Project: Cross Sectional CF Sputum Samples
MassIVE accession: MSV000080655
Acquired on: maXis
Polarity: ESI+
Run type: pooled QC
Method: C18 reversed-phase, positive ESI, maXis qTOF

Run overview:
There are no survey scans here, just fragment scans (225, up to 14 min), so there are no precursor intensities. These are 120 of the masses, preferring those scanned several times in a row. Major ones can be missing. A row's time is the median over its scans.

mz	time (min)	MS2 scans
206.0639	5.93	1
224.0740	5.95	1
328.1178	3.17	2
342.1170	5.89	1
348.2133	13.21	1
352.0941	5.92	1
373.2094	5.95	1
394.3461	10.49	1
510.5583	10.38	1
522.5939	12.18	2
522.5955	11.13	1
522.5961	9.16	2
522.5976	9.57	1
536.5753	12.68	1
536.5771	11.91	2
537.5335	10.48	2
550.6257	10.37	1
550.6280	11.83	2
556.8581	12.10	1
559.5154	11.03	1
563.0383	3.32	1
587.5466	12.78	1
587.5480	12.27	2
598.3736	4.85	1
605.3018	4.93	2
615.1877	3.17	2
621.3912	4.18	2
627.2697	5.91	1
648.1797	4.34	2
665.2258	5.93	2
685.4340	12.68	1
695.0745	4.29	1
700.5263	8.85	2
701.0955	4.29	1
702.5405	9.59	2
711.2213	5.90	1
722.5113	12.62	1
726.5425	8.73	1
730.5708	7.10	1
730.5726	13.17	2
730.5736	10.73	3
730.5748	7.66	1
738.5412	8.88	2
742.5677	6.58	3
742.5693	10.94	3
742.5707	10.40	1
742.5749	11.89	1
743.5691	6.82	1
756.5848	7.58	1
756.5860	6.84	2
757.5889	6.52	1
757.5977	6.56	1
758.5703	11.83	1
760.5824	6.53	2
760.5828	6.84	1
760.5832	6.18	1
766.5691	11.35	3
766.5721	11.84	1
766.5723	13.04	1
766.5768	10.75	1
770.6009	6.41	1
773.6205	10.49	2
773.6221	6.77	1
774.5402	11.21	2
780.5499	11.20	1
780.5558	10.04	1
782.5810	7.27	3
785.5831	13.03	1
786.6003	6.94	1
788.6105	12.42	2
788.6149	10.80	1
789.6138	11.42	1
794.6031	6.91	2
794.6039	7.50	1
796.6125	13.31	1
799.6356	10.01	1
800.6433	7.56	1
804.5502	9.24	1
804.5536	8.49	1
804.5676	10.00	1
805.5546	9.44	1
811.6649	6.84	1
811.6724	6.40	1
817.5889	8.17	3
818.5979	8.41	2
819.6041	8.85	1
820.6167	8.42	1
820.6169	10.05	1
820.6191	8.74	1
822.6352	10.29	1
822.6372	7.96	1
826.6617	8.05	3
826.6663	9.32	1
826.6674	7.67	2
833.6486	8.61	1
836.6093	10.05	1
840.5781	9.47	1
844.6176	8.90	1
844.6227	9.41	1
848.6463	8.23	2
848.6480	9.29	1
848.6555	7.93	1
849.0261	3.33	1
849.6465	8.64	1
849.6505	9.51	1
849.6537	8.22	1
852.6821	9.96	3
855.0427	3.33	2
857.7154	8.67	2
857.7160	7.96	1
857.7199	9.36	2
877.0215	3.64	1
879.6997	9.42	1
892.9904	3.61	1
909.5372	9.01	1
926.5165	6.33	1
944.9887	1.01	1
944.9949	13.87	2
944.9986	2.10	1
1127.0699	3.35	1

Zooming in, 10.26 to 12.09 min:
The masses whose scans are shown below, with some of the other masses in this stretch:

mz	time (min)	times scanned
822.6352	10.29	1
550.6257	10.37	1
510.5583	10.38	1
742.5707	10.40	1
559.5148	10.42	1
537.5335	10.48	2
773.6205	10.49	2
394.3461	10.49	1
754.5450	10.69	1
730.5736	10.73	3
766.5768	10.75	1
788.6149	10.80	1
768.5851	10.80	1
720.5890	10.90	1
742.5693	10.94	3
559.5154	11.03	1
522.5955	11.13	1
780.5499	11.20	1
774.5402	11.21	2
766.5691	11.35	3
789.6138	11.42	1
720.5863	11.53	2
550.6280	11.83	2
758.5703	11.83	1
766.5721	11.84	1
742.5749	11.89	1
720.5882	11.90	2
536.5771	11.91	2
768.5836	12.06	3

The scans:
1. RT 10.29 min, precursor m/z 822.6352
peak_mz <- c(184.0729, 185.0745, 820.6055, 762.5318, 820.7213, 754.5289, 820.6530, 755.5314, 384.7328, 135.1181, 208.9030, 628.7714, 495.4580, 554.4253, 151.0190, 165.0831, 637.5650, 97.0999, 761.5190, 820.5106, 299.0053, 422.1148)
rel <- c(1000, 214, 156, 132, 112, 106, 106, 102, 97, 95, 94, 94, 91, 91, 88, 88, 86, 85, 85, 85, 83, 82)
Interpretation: ether phosphatidylcholine; PC O-40:5; C48H88NO7P; [M+H]+.
Fragment ions: 495.4580 = C35H59O+ | 637.5650 = C40H78O3P+

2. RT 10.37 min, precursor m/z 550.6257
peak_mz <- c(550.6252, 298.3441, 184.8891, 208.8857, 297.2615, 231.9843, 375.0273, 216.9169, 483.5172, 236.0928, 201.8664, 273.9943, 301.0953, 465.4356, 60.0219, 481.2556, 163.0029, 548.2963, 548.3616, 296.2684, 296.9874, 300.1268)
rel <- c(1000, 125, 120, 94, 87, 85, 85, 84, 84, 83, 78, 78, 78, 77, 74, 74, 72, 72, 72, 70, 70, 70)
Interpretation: Tentative composition C38H80N+. A better scan would help confirm this.

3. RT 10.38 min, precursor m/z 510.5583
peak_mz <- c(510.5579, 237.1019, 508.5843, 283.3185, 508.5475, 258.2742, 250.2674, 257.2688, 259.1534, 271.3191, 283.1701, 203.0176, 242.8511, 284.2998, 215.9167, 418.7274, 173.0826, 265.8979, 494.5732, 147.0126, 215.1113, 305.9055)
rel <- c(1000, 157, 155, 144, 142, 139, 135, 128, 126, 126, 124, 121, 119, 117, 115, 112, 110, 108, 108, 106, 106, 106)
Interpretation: Tentative composition C34H72NO+. The call may need more than this one scan. Much of the strong signal is not assigned to this ion.

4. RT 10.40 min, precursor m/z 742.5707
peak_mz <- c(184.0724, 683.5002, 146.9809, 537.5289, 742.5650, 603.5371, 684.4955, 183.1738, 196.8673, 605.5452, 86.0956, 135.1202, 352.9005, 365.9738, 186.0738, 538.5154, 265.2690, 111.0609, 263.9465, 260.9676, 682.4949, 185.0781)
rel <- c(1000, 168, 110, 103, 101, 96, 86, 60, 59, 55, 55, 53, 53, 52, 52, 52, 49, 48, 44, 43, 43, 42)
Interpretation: Likely formula C42H80NO7P ([M+H]+, ion C42H81NO7P+). Likely class: Glycerophospholipids.
Fragment ions: 86.0956 = C5H12N+ | 183.1738 = C12H23O+ | 537.5289 = C38H67N+• | 538.5154 = C34H68NO3+ | 603.5371 = C39H71O4+ | 683.5002 = C39H72O7P+ (loss of C3H9N) | 684.4955 = C38H71NO7P+ (loss of C4H10)

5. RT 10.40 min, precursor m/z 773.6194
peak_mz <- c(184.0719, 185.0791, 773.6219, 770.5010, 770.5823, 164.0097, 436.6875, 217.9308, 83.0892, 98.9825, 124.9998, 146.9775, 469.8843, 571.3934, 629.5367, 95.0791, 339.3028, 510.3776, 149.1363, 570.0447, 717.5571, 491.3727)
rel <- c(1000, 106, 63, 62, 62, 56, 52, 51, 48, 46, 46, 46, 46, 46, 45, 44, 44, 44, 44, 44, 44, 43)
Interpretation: Tentative composition C43H86N2O7P+.
Fragment ions: 124.9998 = C2H6O4P+ | 164.0097 = C4H7NO4P+ | 717.5571 = C39H78N2O7P+ (loss of C4H8) | 773.6219 = precursor

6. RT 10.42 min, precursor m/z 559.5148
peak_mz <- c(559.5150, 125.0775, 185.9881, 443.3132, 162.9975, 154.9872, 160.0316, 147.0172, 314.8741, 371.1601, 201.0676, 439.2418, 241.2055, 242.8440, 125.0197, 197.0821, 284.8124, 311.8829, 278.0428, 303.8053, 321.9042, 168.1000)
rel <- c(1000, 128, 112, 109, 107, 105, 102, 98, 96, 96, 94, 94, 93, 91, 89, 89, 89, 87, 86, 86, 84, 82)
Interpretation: Tentative composition C34H68N2NaO2+. This ion alone may not settle the call.

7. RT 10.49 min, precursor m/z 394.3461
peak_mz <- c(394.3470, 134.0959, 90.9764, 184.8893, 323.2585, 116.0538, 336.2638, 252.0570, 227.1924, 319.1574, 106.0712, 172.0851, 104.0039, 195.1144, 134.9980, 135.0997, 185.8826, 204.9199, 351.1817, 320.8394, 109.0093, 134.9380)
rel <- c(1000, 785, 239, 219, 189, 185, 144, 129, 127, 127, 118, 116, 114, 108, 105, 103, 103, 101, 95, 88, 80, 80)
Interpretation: Tentative composition C28H44N+. The call may need more than this one scan. Much of the strong signal is not assigned to this ion.

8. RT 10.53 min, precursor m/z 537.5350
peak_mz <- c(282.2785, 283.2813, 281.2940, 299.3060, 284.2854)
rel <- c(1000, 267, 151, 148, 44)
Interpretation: Likely formula C34H68N2O2 ([M+H]+, ion C34H69N2O2+). A better scan would help confirm this.
Structure candidates for C34H68N2O2 [M+H]+, most likely first: 0.28 N-[2-(hexadecanoylamino)ethyl]hexadecanamide, CCCCCCCCCCCCCCCC(=O)NCCNC(=O)CCCCCCCCCCCCCCC | 0.03 2-hexyl-N-[2-(2-hexyldecanoylamino)ethyl]decanamide, CCCCCCCCC(CCCCCC)C(=O)NCCNC(=O)C(CCCCCC)CCCCCCCC | 0.69 none of these
Fragment ions: 281.2940 = C18H37N2+ | 282.2785 = C18H36NO+ | 299.3060 = C18H39N2O+

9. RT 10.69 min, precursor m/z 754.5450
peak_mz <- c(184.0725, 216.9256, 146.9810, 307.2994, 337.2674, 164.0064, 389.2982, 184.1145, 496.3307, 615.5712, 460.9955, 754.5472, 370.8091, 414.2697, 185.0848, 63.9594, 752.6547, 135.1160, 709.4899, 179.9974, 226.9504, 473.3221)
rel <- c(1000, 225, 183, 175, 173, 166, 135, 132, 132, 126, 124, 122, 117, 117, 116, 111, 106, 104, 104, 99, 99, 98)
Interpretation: Mass differences fit C2H7N to 709.4899.

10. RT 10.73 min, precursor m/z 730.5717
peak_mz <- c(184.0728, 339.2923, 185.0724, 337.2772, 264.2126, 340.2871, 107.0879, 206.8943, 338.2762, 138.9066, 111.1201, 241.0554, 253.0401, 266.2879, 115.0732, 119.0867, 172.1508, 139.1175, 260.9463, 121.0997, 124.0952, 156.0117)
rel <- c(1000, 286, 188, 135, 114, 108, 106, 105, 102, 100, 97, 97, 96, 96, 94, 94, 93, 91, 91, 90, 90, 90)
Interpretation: Tentative composition C41H81NO7P+. Likely class: Glycerophospholipids.
Fragment ions: 337.2772 = C24H35N+• | 339.2923 = C24H37N+•

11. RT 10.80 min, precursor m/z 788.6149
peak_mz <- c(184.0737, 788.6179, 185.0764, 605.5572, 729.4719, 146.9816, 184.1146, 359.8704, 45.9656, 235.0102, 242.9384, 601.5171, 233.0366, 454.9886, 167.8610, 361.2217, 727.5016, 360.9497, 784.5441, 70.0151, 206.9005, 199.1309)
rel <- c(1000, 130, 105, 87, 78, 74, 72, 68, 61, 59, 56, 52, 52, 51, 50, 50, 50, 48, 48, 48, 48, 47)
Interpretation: Likely formula C44H86NO8P ([M+H]+, ion C44H87NO8P+). Likely class: Glycerophospholipids.
Fragment ions: 233.0366 = C12H10O3P+ | 788.6179 = precursor

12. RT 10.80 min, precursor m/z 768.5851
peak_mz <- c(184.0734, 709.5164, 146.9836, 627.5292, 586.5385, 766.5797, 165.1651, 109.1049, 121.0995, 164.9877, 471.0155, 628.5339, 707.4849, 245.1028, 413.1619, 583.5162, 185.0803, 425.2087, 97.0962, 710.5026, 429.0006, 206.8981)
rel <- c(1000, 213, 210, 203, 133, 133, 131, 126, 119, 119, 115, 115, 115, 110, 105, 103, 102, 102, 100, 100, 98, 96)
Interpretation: Tentative composition C44H83NO7P+. A better scan would help confirm this.
Fragment ions: 146.9836 = C4H4O4P+ | 185.0803 = C9H13O4+ | 709.5164 = C41H74O7P+ (loss of C3H9N)

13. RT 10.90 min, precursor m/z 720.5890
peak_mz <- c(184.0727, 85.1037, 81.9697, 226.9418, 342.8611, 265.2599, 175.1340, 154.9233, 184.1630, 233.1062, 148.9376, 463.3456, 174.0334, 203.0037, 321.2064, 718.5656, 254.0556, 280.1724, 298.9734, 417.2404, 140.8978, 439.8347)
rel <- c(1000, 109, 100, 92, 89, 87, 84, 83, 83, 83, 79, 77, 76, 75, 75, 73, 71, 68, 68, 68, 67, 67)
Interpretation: [M+H]+ of PC O-32:0, C40H82NO7P (rule-based lipid annotation). Sum composition; the individual chains are not resolved.
Fragment ions: 175.1340 = C9H19O3+ | 321.2064 = C19H29O4+

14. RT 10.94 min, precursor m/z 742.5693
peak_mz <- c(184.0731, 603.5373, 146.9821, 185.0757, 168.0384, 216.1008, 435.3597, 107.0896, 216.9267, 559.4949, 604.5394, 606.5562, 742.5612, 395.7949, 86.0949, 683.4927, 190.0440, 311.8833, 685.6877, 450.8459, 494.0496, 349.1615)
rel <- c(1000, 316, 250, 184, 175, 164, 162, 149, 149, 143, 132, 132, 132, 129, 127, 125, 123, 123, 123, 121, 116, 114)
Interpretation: Tentative composition C40H82NNaO7P+. This ion alone may not settle the call.

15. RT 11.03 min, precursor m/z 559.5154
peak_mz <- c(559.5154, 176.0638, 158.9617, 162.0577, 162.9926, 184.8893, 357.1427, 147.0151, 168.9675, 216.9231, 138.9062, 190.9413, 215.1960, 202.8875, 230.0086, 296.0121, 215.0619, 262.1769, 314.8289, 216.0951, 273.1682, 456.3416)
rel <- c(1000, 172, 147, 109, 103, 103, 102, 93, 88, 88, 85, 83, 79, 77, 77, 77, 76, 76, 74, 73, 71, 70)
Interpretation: Tentative composition C34H68N2NaO2+. This ion alone may not settle the call.

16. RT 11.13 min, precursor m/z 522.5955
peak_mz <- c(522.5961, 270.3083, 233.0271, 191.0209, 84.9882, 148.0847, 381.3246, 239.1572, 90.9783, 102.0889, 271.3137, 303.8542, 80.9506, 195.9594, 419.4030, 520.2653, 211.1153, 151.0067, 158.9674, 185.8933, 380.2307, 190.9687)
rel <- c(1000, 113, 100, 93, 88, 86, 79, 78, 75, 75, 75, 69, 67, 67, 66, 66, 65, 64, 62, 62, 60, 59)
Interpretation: Tentative composition C36H76N+.

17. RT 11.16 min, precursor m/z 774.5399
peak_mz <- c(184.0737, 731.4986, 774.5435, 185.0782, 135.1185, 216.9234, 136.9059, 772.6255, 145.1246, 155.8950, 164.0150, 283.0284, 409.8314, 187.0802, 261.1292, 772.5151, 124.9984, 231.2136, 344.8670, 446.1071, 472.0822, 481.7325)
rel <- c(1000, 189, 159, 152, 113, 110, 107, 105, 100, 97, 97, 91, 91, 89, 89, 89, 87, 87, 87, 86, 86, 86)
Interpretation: Tentative composition C45H77NO7P+.
Fragment ions: 731.4986 = C43H72O7P+ (loss of C2H5N) | 774.5435 = precursor

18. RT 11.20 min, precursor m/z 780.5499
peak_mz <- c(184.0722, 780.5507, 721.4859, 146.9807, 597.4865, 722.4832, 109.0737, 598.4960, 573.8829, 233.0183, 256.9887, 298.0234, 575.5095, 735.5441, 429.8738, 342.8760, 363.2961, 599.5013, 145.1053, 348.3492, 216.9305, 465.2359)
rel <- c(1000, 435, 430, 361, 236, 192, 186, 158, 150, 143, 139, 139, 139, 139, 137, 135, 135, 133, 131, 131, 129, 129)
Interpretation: Tentative composition C42H80NNaO8P+. Likely class: Glycerophospholipids.
Fragment ions: 146.9807 = C2H5NaO4P+ | 233.0183 = C6H11NaO6P+ | 465.2359 = C23H39NaO6P+ | 722.4832 = C39H72NaO8P+• | 780.5507 = precursor

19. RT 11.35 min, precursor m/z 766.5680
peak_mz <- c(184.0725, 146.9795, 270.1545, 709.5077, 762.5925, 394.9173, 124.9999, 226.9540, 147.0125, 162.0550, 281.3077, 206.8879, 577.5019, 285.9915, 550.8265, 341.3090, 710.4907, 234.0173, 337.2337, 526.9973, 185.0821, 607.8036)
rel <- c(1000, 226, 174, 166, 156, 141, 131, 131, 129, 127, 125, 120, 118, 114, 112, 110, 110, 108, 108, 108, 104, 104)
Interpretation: Tentative composition C44H81NO7P+. A better scan would help confirm this.
Fragment ions: 124.9999 = C2H6O4P+ | 162.0550 = C9H8NO2+ | 185.0821 = C9H13O4+ | 341.3090 = C24H39N+• | 709.5077 = C40H72NO7P+•

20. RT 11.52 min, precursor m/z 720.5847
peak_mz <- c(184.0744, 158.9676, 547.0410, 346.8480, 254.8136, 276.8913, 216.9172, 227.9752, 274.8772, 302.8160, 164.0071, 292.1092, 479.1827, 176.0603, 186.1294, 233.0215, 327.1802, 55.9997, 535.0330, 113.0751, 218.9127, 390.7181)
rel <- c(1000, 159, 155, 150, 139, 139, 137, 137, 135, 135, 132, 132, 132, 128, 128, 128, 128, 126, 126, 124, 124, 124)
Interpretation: Tentative composition C40H83NO7P+. A better scan would help confirm this. Much of the strong signal is not assigned to this ion.

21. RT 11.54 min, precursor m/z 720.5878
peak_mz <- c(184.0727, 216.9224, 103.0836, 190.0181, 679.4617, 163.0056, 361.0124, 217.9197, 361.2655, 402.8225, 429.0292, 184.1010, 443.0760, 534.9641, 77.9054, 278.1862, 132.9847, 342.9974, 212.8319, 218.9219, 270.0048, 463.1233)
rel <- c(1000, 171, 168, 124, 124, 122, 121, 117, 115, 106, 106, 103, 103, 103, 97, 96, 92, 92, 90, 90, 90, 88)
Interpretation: Level 3: PC O-32:0 | C40H82NO7P | [M+H]+. Only the total of carbons and double bonds is known.
Fragment ions: 278.1862 = C13H29NO3P+

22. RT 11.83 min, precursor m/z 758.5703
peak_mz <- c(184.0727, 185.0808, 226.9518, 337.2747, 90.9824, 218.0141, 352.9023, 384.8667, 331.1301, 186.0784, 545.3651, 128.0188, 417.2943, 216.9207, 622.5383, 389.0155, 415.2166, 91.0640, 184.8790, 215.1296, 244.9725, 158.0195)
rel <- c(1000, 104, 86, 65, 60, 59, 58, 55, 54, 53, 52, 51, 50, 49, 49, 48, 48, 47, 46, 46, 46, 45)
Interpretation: PC 34:2, C42H80NO8P, [M+H]+; phosphatidylcholine by its class-specific fragments.
Fragment ions: 185.0808 = C9H13O4+ | 331.1301 = C15H24O6P+ | 337.2747 = C21H37O3+ | 622.5383 = C38H72NO5+

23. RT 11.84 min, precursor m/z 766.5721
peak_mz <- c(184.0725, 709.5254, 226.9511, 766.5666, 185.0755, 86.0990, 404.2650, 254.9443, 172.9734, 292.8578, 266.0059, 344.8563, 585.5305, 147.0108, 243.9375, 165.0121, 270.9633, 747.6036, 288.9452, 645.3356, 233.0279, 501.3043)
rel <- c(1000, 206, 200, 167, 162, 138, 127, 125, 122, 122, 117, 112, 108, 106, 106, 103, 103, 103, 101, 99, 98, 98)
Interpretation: Lipid: PC O-36:5 (C44H80NO7P, [M+H]+). Only the total of carbons and double bonds is known.

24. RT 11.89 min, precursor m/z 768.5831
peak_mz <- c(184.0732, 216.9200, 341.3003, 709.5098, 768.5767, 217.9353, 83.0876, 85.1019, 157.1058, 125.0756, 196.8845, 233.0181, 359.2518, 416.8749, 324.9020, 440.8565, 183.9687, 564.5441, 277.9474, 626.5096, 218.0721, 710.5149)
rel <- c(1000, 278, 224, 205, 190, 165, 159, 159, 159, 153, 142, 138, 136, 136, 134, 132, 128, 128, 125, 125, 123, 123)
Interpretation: Tentative composition C44H83NO7P+. A better scan would help confirm this.

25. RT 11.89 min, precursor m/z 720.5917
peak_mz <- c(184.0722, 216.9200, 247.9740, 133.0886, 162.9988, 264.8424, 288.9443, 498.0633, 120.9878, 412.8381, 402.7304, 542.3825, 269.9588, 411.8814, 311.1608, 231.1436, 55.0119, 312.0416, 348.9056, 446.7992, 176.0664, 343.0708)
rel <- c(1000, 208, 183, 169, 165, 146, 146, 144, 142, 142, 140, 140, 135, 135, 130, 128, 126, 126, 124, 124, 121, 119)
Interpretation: [M+H]+ of PC O-32:0, C40H82NO7P (rule-based lipid annotation).
Fragment ions: 311.1608 = C13H28O6P+

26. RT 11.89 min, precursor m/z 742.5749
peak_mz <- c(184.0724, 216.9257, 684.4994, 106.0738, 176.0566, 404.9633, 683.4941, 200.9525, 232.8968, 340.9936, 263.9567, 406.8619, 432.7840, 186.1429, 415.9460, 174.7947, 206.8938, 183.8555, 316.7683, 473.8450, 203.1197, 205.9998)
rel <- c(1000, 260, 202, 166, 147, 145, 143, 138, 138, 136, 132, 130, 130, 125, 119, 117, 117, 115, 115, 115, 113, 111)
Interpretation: Likely the lipid PC O-34:3 (C42H80NO7P, [M+H]+). Much of the strong signal is not assigned to this ion.

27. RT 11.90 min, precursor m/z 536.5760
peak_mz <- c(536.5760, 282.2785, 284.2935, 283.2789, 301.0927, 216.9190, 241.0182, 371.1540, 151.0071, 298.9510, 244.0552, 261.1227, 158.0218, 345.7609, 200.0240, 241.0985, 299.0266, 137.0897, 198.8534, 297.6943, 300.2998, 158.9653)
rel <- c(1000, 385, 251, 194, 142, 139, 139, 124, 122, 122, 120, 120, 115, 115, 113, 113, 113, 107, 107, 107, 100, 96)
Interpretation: Tentative composition C36H74NO+. Much of the strong signal is not assigned to this ion.

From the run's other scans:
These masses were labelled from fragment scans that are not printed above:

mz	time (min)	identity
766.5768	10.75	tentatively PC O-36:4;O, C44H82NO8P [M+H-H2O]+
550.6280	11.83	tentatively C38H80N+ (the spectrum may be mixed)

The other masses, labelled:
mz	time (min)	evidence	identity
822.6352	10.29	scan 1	PC O-40:5, C48H88NO7P [M+H]+
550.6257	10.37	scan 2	tentatively C38H80N+
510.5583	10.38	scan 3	tentatively C34H72NO+ (the spectrum may be mixed)
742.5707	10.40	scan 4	probably C42H80NO7P [M+H]+
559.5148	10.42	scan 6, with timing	probably [M+Na]+ of the molecule that gives 537.5335 (C34H68N2O2)
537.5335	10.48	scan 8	probably C34H68N2O2 [M+H]+
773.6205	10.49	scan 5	tentatively C43H86N2O7P+
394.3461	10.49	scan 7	tentatively C28H44N+ (the spectrum may be mixed)
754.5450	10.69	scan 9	no label
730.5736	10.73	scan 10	tentatively C41H81NO7P+
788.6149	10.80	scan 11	probably C44H86NO8P [M+H]+
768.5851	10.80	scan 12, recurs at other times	tentatively C44H83NO7P+ (perhaps background, or a peak's tail)
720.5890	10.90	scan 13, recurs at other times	PC O-32:0, C40H82NO7P [M+H]+ (perhaps background, or a peak's tail)
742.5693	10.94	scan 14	tentatively C40H82NNaO7P+
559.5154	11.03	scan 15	tentatively C34H68N2NaO2+
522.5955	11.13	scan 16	tentatively C36H76N+
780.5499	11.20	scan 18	tentatively C42H80NNaO8P+
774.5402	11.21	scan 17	tentatively C45H77NO7P+
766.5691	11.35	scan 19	tentatively C44H81NO7P+
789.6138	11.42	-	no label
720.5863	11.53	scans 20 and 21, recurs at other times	PC O-32:0, C40H82NO7P [M+H]+ (perhaps background, or a peak's tail)
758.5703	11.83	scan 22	PC 34:2, C42H80NO8P [M+H]+
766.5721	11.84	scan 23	PC O-36:5, C44H80NO7P [M+H]+
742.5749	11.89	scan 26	likely PC O-34:3, C42H80NO7P [M+H]+ (the spectrum may be mixed)
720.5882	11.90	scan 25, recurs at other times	PC O-32:0, C40H82NO7P [M+H]+ (perhaps background, or a peak's tail)
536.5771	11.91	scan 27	tentatively C36H74NO+ (the spectrum may be mixed)
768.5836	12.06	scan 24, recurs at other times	tentatively C44H83NO7P+ (perhaps background, or a peak's tail)

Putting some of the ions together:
- At 10.48 min, 2 masses probably come from one molecule, C34H68N2O2: 537.5335 [M+H]+ and 559.5148 [M+Na]+.